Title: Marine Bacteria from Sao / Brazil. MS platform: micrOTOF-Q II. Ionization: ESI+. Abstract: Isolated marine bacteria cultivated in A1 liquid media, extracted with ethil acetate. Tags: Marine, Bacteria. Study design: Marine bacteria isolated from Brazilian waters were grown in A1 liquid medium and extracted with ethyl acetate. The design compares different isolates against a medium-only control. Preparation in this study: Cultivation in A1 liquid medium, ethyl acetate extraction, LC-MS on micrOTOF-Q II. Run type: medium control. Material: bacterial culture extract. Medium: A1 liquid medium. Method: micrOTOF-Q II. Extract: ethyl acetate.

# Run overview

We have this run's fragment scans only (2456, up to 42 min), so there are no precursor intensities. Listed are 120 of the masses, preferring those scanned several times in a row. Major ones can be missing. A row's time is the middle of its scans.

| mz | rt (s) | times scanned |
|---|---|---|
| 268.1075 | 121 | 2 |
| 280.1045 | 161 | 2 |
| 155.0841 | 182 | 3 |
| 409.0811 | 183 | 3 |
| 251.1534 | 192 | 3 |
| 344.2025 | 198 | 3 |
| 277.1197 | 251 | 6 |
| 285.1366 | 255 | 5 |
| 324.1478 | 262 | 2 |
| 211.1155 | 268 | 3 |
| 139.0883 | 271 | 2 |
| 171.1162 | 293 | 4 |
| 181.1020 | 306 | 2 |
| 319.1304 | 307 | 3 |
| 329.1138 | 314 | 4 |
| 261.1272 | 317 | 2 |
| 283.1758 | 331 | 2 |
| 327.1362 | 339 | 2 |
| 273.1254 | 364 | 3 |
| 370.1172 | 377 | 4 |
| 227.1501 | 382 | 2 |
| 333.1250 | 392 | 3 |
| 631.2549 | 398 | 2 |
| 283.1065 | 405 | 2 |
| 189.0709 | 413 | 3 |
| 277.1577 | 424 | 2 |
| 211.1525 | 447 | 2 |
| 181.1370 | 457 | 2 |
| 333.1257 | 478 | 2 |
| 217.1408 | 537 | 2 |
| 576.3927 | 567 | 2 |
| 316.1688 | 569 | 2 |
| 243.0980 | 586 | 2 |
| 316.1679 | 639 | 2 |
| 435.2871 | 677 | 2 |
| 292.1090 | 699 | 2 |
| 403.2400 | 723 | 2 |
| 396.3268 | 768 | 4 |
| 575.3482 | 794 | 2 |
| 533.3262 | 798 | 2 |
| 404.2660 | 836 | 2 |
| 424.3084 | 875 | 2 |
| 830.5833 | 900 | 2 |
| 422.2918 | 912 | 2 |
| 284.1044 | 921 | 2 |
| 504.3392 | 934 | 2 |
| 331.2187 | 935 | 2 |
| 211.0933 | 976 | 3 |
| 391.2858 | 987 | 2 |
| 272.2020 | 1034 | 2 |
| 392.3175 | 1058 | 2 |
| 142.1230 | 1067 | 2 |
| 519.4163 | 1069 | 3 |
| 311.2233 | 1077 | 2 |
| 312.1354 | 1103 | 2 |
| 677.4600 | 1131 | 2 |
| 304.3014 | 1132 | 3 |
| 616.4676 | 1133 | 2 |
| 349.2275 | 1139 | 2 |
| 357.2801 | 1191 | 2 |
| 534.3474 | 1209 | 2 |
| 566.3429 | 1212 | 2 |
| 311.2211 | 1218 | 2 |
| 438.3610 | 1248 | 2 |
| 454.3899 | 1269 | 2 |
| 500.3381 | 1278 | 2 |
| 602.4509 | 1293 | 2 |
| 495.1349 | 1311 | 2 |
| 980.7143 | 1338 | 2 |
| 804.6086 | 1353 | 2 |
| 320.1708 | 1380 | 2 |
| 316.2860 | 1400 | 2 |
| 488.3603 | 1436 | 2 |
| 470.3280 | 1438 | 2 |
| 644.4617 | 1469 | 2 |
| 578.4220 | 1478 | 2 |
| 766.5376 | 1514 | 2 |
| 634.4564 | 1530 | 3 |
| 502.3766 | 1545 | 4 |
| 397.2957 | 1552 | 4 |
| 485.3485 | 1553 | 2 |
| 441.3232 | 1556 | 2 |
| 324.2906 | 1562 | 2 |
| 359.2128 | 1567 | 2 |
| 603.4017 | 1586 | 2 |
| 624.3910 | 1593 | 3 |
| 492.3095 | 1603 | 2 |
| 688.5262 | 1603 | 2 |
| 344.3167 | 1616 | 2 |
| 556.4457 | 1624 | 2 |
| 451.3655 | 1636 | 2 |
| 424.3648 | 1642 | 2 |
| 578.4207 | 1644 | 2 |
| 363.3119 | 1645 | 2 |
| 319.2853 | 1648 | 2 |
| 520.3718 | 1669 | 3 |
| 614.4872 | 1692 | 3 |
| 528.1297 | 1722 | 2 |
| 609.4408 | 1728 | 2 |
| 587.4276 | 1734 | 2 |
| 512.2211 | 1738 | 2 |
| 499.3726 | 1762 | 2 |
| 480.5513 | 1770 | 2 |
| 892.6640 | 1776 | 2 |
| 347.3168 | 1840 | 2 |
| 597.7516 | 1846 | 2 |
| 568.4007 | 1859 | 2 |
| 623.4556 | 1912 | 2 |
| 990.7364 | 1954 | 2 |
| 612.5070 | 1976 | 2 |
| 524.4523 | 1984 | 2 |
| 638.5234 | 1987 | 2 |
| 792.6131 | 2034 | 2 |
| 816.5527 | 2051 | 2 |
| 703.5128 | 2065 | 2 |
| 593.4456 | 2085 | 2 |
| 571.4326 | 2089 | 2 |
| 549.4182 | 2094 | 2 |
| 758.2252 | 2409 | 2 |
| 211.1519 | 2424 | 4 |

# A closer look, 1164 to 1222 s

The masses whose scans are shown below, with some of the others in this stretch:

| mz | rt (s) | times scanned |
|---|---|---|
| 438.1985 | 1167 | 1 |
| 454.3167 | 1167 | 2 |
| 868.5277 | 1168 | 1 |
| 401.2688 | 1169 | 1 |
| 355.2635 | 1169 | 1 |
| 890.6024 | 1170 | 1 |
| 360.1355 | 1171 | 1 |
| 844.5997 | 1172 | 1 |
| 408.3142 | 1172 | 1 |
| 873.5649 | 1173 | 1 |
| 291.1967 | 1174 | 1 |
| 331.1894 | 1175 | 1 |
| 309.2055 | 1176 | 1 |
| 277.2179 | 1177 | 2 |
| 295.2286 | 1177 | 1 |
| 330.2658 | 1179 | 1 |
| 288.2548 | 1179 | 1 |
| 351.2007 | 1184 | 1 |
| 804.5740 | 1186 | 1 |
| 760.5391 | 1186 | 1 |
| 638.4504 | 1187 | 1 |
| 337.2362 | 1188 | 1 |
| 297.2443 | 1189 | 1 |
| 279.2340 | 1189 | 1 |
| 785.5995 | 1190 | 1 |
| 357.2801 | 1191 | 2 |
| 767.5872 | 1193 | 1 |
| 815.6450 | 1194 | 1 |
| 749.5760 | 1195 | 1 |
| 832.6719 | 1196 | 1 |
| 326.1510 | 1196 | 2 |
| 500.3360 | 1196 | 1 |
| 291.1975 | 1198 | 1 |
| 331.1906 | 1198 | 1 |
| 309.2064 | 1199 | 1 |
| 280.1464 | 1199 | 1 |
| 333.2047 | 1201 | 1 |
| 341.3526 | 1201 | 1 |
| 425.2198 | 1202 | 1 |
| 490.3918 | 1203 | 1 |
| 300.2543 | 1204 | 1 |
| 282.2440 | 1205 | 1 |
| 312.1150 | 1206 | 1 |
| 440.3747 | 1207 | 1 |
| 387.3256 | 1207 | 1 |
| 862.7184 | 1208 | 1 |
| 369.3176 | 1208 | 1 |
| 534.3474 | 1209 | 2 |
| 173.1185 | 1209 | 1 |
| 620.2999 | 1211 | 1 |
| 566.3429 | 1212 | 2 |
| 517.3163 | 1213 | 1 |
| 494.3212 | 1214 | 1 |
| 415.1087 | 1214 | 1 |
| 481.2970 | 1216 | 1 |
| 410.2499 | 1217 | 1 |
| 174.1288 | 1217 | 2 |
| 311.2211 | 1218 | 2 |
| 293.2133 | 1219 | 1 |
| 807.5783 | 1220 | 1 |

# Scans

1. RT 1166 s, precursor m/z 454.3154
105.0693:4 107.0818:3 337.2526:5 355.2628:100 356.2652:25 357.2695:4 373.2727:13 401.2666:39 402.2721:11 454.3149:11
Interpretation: Likely formula C25H40O6 ([M+NH4]+, ion C25H44NO6+). Likely class: Steroids and steroid derivatives.
Structure candidates for C25H40O6 [M+NH4]+, most likely first: CC(CCC(=O)O)C1CCC2C3C(O)CC4CC(OC=O)CCC4(C)C3CC(O)C12C (in silico) 8%; CC(CC(C(=O)O)C(=O)O)C1CCC2C3CCC4CC(O)CCC4(C)C3CC(O)C12C 6%; not listed 86%
Assigned peaks: 337.2526 = C24H33O+; 355.2628 = C24H35O2+; 373.2727 = C24H37O3+; 401.2666 = C25H37O4+ (2 H2O + NH3 lost); 454.3149 = C25H44NO6+ precursor

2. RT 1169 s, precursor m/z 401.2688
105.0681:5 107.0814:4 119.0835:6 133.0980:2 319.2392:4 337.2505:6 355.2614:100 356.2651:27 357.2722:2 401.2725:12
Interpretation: Appears at about the same time as scan 1, and together they fit one molecule, C25H40O6, as [M+NH4]+ there and [M+H-2H2O]+ here. The ion is then C25H37O4+.
Structure candidates for C25H36O4 [M+H]+, most likely first: Asperterpenoid B, CC(C)C1CCC2(C)CCC3(C(=O)O)CC4=C(C(=O)O)CCC4C4(C)CC4C3C12 14%; not listed 86%
Assigned peaks: 105.0681 = C8H9+; 119.0835 = C9H11+; 337.2505 = C24H33O+ (CH2O2 + H2O lost); 355.2614 = C24H35O2+ (CH2O2 lost)

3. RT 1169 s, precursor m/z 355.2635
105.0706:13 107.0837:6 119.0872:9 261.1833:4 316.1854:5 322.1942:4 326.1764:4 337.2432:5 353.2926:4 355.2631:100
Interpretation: Composition C24H35O2+; not identified further. Possibly formed in the source.

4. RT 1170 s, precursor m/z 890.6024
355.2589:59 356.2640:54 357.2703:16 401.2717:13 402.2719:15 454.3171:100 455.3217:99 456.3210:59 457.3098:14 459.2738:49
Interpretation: Comes out with scan 1, and the two masses fit one molecule, C25H40O6, as [M+NH4]+ there and [2M+NH4]+ here. That would make the ion C50H84NO12+.
Assigned peaks: 355.2589 = C24H35O2+; 454.3171 = C25H44NO6+

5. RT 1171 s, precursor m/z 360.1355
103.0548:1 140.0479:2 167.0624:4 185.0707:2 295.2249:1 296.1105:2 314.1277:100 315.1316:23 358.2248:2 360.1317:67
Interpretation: [M+H]+ of C21H17N3O3; best candidate, uncertain: O=C(NC(Cc1ccccc1)C(=O)O)c1nccc2c1[nH]c1ccccc12. Likely class: Carboxylic acids and derivatives.
Structure candidates for C21H17N3O3 [M+H]+, most likely first: O=C(NC(Cc1ccccc1)C(=O)O)c1nccc2c1[nH]c1ccccc12 65%; O=C(NC(Cc1ccccc1)C(=O)O)c1cc2c(cn1)[nH]c1ccccc12 4%; not listed 31%
Assigned peaks: 314.1277 = C20H16N3O+ (CH2O2 lost); 360.1317 = C21H18N3O3+ precursor

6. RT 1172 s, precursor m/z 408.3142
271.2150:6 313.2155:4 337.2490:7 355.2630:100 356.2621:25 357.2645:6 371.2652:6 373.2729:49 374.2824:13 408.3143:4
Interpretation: Likely formula C24H38O4 ([M+NH4]+, ion C24H42NO4+). Likely class: Steroids and steroid derivatives.
Assigned peaks: 313.2155 = C21H29O2+; 337.2490 = C24H33O+; 355.2630 = C24H35O2+ (2 H2O + NH3 lost); 373.2729 = C24H37O3+ (H2O + NH3 lost)

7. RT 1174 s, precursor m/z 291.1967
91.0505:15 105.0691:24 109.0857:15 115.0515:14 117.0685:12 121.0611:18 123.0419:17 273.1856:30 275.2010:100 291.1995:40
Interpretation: Tentative composition C18H27O3+.

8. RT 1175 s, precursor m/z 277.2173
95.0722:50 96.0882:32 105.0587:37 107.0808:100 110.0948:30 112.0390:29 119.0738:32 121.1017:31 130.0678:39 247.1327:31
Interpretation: Fragments with one fitting formula: 121.1017 C9H13+. No confident formula. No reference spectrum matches.

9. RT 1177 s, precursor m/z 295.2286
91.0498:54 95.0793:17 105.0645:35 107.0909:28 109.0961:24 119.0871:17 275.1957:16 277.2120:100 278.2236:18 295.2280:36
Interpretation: Tentative composition C18H31O3+. Much of the strong signal is not assigned to this ion.

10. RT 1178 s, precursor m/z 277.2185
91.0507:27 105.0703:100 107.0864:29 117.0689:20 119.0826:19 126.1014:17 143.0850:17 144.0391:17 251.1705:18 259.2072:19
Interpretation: Ranked ion formulas (unconfirmed): C18H29O2+ 0.73. Assuming C18H29O2+: fragments: 143.0850 C11H11+, 117.0689 C9H9+, 107.0864 C8H11+, 105.0703 C8H9+. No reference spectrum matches.

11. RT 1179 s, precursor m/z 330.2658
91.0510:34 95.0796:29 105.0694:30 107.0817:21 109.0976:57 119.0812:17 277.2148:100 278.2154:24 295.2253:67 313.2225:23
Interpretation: Tentative composition C18H36NO4+.

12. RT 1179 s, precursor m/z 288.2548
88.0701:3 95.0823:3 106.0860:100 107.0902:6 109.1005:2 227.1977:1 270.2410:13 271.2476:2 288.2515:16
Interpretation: Formula C16H33NO3 ([M+H]+), rings plus double bonds: 1. No structure assigned.
Assigned peaks: 106.0860 = C4H12NO2+; 270.2410 = C16H32NO2+ (H2O lost); 288.2515 = C16H34NO3+ precursor

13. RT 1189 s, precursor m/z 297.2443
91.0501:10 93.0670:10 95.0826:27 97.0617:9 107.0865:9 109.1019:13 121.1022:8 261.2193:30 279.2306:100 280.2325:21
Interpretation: Mass differences fit H2O to 279.2306, 2 H2O to 261.2193. Ranked ion formulas (unconfirmed): C18H33O3+ 0.94. Top candidate: [M+H]+ of C18H32O3. Assuming C18H33O3+: fragment formulas: 279.2306 C18H31O2+, 261.2193 C18H29O+, 109.1019 C8H13+, 107.0865 C8H11+. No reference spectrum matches.

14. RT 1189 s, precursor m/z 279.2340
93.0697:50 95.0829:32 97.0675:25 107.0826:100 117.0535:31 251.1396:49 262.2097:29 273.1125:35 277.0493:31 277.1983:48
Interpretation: Fragments with one fitting formula: 93.0697 C7H9+. No confident formula. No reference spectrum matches.

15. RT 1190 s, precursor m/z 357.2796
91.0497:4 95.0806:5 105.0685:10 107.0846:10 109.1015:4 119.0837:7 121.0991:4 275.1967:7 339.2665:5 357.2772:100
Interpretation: Tentative composition C24H37O2+.
Assigned peaks: 105.0685 = C8H9+; 107.0846 = C8H11+; 109.1015 = C8H13+; 119.0837 = C9H11+; 121.0991 = C9H13+; 275.1967 = C18H27O2+ (C6H10 lost); 339.2665 = C24H35O+ (H2O lost)

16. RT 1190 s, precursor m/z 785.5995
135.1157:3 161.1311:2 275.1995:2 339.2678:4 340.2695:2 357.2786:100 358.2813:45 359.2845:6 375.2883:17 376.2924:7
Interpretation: Composition C48H81O8+; not identified further.
Assigned peaks: 339.2678 = C24H35O+; 357.2786 = C24H37O2+; 375.2883 = C24H39O3+

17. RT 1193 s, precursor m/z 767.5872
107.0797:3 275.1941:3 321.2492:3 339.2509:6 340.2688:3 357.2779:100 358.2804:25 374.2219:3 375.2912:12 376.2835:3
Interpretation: Likely formula C48H78O7 ([M+H]+, ion C48H79O7+). Likely class: Steroids and steroid derivatives.
Structure candidates for C48H78O7 [M+H]+, most likely first: CC(CCC(=O)OC1CCC2(C)C(C1)CC(O)C1C2CCC2(C)C(C(C)CCC(=O)O)CCC12)C1CCC2C3C(O)CC4CC(O)CCC4(C)C3CCC12C 14%; not listed 86%
Assigned peaks: 339.2509 = C20H35O4+; 357.2779 = C24H37O2+

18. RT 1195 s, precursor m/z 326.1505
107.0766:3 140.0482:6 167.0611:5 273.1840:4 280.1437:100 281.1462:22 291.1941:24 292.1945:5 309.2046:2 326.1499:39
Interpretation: Mass differences fit CH2O2 to 280.1437. Ranked ion formulas (unconfirmed): C18H20N3O3+ 0.44. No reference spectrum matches.

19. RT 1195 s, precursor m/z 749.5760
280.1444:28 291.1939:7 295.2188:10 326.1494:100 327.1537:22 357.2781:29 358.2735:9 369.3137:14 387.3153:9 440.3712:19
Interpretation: Tentative composition C48H77O6+. This ion alone may not settle the call.
Assigned peaks: 291.1939 = C18H27O3+; 357.2781 = C24H37O2+; 369.3137 = C26H41O+

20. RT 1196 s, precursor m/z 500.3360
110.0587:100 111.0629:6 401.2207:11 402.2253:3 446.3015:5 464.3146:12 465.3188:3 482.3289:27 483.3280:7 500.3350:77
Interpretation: Likely formula C30H45NO5 ([M+H]+, ion C30H46NO5+). Likely class: Steroids and steroid derivatives.
Assigned peaks: 110.0587 = C6H8NO+; 446.3015 = C30H40NO2+ (3 H2O lost); 464.3146 = C30H42NO3+ (2 H2O lost); 500.3350 = C30H46NO5+ precursor

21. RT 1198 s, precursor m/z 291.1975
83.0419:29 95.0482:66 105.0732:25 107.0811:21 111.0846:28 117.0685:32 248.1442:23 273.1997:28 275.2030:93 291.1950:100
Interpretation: Tentative composition C18H27O3+. Much of the strong signal is not assigned to this ion.

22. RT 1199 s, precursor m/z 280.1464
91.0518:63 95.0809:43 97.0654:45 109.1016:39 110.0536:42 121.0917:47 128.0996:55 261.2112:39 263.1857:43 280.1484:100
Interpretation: Fragments with one fitting formula: 109.1016 C8H13+, 97.0654 C6H9O+. No confident formula. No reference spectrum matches.

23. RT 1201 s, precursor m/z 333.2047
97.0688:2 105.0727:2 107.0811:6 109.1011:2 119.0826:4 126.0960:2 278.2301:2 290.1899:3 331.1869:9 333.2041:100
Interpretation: Fragments with one fitting formula: 109.1011 C8H13+. No confident formula. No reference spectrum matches.

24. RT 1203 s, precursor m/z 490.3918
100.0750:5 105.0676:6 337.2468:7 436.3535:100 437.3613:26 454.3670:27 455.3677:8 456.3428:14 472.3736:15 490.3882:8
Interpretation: Likely formula C30H51NO4 ([M+H]+, ion C30H52NO4+). Likely class: Steroids and steroid derivatives.
Structure candidates for C30H51NO4 [M+H]+, most likely first: CC(CCC(=O)NC1CCCCC1)C1CCC2C3C(O)CC4CC(O)CCC4(C)C3CC(O)C12C 44%; CC(CCC(=O)NC1CCCCC1)C1CCC2C3C(O)C(O)C4CC(O)CCC4(C)C3CCC12C (in silico) 5%; CC1CCCN(C(=O)CCC(C)C2CCC3C4C(O)CC5CC(O)CCC5(C)C4CC(O)C23C)C1 4%; not listed 47%
Assigned peaks: 100.0750 = C5H10NO+; 436.3535 = C30H46NO+ (3 H2O lost); 437.3613 = C27H49O4+ (C3H3N lost); 454.3670 = C30H48NO2+ (2 H2O lost); 456.3428 = C29H46NO3+; 472.3736 = C30H50NO3+ (H2O lost); 490.3882 = C30H52NO4+ precursor

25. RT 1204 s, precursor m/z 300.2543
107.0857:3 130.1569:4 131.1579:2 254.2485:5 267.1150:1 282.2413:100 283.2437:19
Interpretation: Likely formula C17H33NO3 ([M+H]+, ion C17H34NO3+).
Assigned peaks: 254.2485 = C16H32NO+ (CH2O2 lost); 282.2413 = C17H32NO2+ (H2O lost)

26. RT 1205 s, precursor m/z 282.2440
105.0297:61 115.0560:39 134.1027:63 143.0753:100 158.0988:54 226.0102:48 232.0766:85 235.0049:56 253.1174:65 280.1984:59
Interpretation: Composition C17H32NO2+; not identified further. This ion alone may not settle the call. Much of the strong signal is not assigned to this ion.

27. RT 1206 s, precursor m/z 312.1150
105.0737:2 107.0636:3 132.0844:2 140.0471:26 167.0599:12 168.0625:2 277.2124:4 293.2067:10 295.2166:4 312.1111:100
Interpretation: No confident formula. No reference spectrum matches.

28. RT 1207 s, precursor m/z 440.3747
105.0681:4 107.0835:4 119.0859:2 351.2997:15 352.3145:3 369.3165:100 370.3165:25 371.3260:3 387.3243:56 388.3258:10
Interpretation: [M+NH4]+ of C26H46O4; a weak lead is CC(CCC(C)(C)O)C1CCC2C3C(O)CC4CC(O)CCC4(C)C3CC(O)C12C or something close to it. Likely class: Steroids and steroid derivatives.
Structure candidates for C26H46O4 [M+NH4]+, most likely first: CC(CCC(C)(C)O)C1CCC2C3C(O)CC4CC(O)CCC4(C)C3CC(O)C12C 41%; CCC(O)CCC(C)C1CCC2C3C(O)CC4CC(O)CCC4(C)C3CC(O)C12C 10%; not listed 49%
Assigned peaks: 105.0681 = C8H9+; 107.0835 = C8H11+; 351.2997 = C26H39+; 369.3165 = C26H41O+; 387.3243 = C26H43O2+ (2 H2O + NH3 lost)

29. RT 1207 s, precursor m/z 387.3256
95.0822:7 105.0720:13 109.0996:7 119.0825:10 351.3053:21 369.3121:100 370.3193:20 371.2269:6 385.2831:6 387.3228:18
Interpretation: Elutes with scan 28, and the two masses fit one molecule, C26H46O4, as [M+NH4]+ there and [M+H-2H2O]+ here. The ion is then C26H43O2+.
Assigned peaks: 109.0996 = C8H13+; 351.3053 = C26H39+ (2 H2O lost); 369.3121 = C26H41O+ (H2O lost); 387.3228 = C26H43O2+ precursor

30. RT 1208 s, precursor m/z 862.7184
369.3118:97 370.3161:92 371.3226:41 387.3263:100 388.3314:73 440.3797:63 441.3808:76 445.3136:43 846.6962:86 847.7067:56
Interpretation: Appears at about the same time as scan 28, and together they fit one molecule, C26H46O4, as [M+NH4]+ there and [2M+NH4]+ here. That would make the ion C52H96NO8+.
Assigned peaks: 369.3118 = C26H41O+; 387.3263 = C26H43O2+; 445.3136 = C24H45O7+

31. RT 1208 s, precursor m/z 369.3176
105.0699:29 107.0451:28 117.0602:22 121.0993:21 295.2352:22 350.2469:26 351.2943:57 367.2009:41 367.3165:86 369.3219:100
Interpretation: Fragments with one fitting formula: 105.0699 C8H9+. No confident formula. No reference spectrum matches.

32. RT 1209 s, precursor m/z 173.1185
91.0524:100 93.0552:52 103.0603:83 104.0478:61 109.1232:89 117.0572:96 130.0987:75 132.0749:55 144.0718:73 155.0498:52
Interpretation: Tentative composition C9H17O3+. Much of the strong signal is not assigned to this ion.

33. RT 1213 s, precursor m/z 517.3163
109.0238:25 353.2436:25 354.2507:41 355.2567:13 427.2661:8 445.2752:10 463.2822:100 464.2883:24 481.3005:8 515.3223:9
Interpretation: Tentative composition C30H45O7+. This ion alone may not settle the call.
Assigned peaks: 353.2436 = C24H33O2+; 427.2661 = C23H39O7+ (C7H6 lost); 445.2752 = C30H37O3+; 463.2822 = C30H39O4+ (3 H2O lost)

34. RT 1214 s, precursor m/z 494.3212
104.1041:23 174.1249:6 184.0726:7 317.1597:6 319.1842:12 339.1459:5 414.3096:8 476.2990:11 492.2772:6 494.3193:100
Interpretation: No confident formula. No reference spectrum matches.

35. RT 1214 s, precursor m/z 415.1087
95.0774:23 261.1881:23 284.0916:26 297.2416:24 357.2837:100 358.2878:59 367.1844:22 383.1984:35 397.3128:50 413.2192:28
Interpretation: No confident formula. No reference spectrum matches.

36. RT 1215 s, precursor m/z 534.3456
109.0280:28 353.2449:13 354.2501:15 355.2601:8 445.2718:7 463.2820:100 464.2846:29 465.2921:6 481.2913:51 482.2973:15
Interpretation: Tentative composition C30H48NO7+.
Structure candidates for C30H44O7 [M+NH4]+, most likely first: Ganoderic acid epsilon, CC(=CC(O)CC(C)C1CC(=O)C2(C)C3=C(C(=O)CC12C)C1(C)CCC(O)C(C)(C)C1CC3O)C(=O)O 13%; not listed 87%
Assigned peaks: 109.0280 = C6H5O2+; 353.2449 = C24H33O2+; 354.2501 = C16H36NO7+; 355.2601 = C24H35O2+; 445.2718 = C30H37O3+; 463.2820 = C30H39O4+; 481.2913 = C30H41O5+ (2 H2O + NH3 lost)

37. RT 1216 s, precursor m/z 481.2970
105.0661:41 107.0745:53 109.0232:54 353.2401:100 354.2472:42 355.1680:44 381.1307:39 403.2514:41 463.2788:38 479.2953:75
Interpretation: Mass differences fit H2O to 463.2788. No confident formula. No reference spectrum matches.

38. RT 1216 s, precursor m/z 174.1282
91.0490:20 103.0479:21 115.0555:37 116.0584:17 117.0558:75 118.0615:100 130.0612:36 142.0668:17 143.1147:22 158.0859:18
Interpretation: Tentative composition C12H16N+. This scan alone may not settle the call. Much of the strong signal is not assigned to this ion.

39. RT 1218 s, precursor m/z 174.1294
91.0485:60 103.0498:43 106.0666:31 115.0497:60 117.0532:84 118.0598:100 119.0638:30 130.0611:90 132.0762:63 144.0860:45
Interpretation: Likely formula C12H15N ([M+H]+, ion C12H16N+). Much of the strong signal is not assigned to this ion.

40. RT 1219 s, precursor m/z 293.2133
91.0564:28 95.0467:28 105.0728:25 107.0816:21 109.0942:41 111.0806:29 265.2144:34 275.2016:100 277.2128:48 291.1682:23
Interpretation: Mass differences fit H2O to 275.2016, CO to 265.2144. No confident formula. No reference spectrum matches.

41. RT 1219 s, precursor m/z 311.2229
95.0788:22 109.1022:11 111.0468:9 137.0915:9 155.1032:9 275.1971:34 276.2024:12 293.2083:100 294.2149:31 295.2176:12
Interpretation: Likely formula C18H30O4 ([M+H]+, ion C18H31O4+).
Assigned peaks: 109.1022 = C8H13+; 275.1971 = C18H27O2+ (2 H2O lost); 293.2083 = C18H29O3+ (H2O lost)

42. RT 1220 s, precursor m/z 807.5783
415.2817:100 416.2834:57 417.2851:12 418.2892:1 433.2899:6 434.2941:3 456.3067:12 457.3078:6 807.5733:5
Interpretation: Composition C48H80NaO8+; not identified further. Likely class: Steroids and steroid derivatives.

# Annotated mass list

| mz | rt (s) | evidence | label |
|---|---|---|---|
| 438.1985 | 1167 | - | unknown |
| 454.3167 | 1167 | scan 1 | probably C25H40O6 [M+NH4]+ |
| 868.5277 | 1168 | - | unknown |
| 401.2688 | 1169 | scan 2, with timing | probably [M+H-2H2O]+ of the molecule that gives 454.3167 (C25H40O6) |
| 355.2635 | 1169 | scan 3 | probably C24H35O2+ |
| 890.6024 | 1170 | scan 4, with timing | probably [2M+NH4]+ of the molecule that gives 454.3167 (C25H40O6) |
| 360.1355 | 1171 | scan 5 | tentatively O=C(NC(Cc1ccccc1)C(=O)O)c1nccc2c1[nH]c1ccccc12, C21H17N3O3 [M+H]+ |
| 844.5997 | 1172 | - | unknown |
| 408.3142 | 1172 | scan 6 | probably C24H38O4 [M+NH4]+ |
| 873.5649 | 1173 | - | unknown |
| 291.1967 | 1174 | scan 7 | tentatively C18H27O3+ |
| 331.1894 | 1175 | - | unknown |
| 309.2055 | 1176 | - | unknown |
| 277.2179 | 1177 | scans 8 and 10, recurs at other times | unknown (perhaps background, or a peak's tail) |
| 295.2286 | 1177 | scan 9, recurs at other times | tentatively C18H31O3+ (the spectrum may be mixed) (perhaps background, or a peak's tail) |
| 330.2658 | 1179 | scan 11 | tentatively C18H36NO4+ |
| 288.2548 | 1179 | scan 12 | probably C16H33NO3 [M+H]+ |
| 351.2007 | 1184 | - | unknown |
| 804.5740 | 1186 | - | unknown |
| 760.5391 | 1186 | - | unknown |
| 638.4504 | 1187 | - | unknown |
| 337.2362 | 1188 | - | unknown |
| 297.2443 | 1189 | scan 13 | unknown |
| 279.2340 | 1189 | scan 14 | unknown |
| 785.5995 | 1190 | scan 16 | C48H81O8+ |
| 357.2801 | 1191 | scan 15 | tentatively C24H37O2+ |
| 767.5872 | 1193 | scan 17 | probably C48H78O7 [M+H]+ |
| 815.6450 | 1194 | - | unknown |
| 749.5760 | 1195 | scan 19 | tentatively C48H77O6+ |
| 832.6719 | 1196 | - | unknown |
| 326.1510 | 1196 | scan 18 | unknown |
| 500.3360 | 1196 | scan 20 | probably C30H45NO5 [M+H]+ |
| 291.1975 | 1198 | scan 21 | tentatively C18H27O3+ (the spectrum may be mixed) |
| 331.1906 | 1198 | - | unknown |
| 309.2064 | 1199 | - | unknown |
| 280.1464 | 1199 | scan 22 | unknown |
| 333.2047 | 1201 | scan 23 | unknown |
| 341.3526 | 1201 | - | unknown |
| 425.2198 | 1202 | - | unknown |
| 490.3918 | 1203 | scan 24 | probably C30H51NO4 [M+H]+ |
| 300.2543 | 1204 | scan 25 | probably C17H33NO3 [M+H]+ |
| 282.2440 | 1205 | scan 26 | probably C17H32NO2+ (the spectrum may be mixed) |
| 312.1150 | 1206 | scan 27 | unknown |
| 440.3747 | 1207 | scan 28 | tentatively CC(CCC(C)(C)O)C1CCC2C3C(O)CC4CC(O)CCC4(C)C3CC(O)C12C or an isomer, C26H46O4 [M+NH4]+ |
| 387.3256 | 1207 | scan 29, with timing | probably [M+H-2H2O]+ of the molecule that gives 440.3747 (C26H46O4) |
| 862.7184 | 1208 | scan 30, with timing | probably [2M+NH4]+ of the molecule that gives 440.3747 (C26H46O4) |
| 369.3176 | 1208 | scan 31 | unknown |
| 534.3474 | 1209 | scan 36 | tentatively C30H48NO7+ |
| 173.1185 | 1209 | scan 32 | tentatively C9H17O3+ (the spectrum may be mixed) |
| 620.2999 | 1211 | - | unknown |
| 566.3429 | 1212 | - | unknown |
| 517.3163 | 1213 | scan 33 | tentatively C30H45O7+ |
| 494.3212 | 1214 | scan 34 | unknown |
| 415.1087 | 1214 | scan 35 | unknown |
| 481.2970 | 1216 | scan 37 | unknown |
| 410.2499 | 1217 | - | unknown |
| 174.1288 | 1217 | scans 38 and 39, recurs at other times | probably C12H15N [M+H]+ (the spectrum may be mixed) (perhaps background, or a peak's tail) |
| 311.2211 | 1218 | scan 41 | probably C18H30O4 [M+H]+ |
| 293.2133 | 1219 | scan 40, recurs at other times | unknown (perhaps background, or a peak's tail) |
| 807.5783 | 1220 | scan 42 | C48H80NaO8+ |

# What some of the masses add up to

- At 1167 s, 3 masses probably come from one molecule, C25H40O6: 454.3167 [M+NH4]+, 401.2688 [M+H-2H2O]+ and 890.6024 [2M+NH4]+.
- At 1207 s, 3 masses probably come from one molecule, tentatively CC(CCC(C)(C)O)C1CCC2C3C(O)CC4CC(O)CCC4(C)C3CC(O)C12C or an isomer (C26H46O4): 440.3747 [M+NH4]+, 387.3256 [M+H-2H2O]+ and 862.7184 [2M+NH4]+.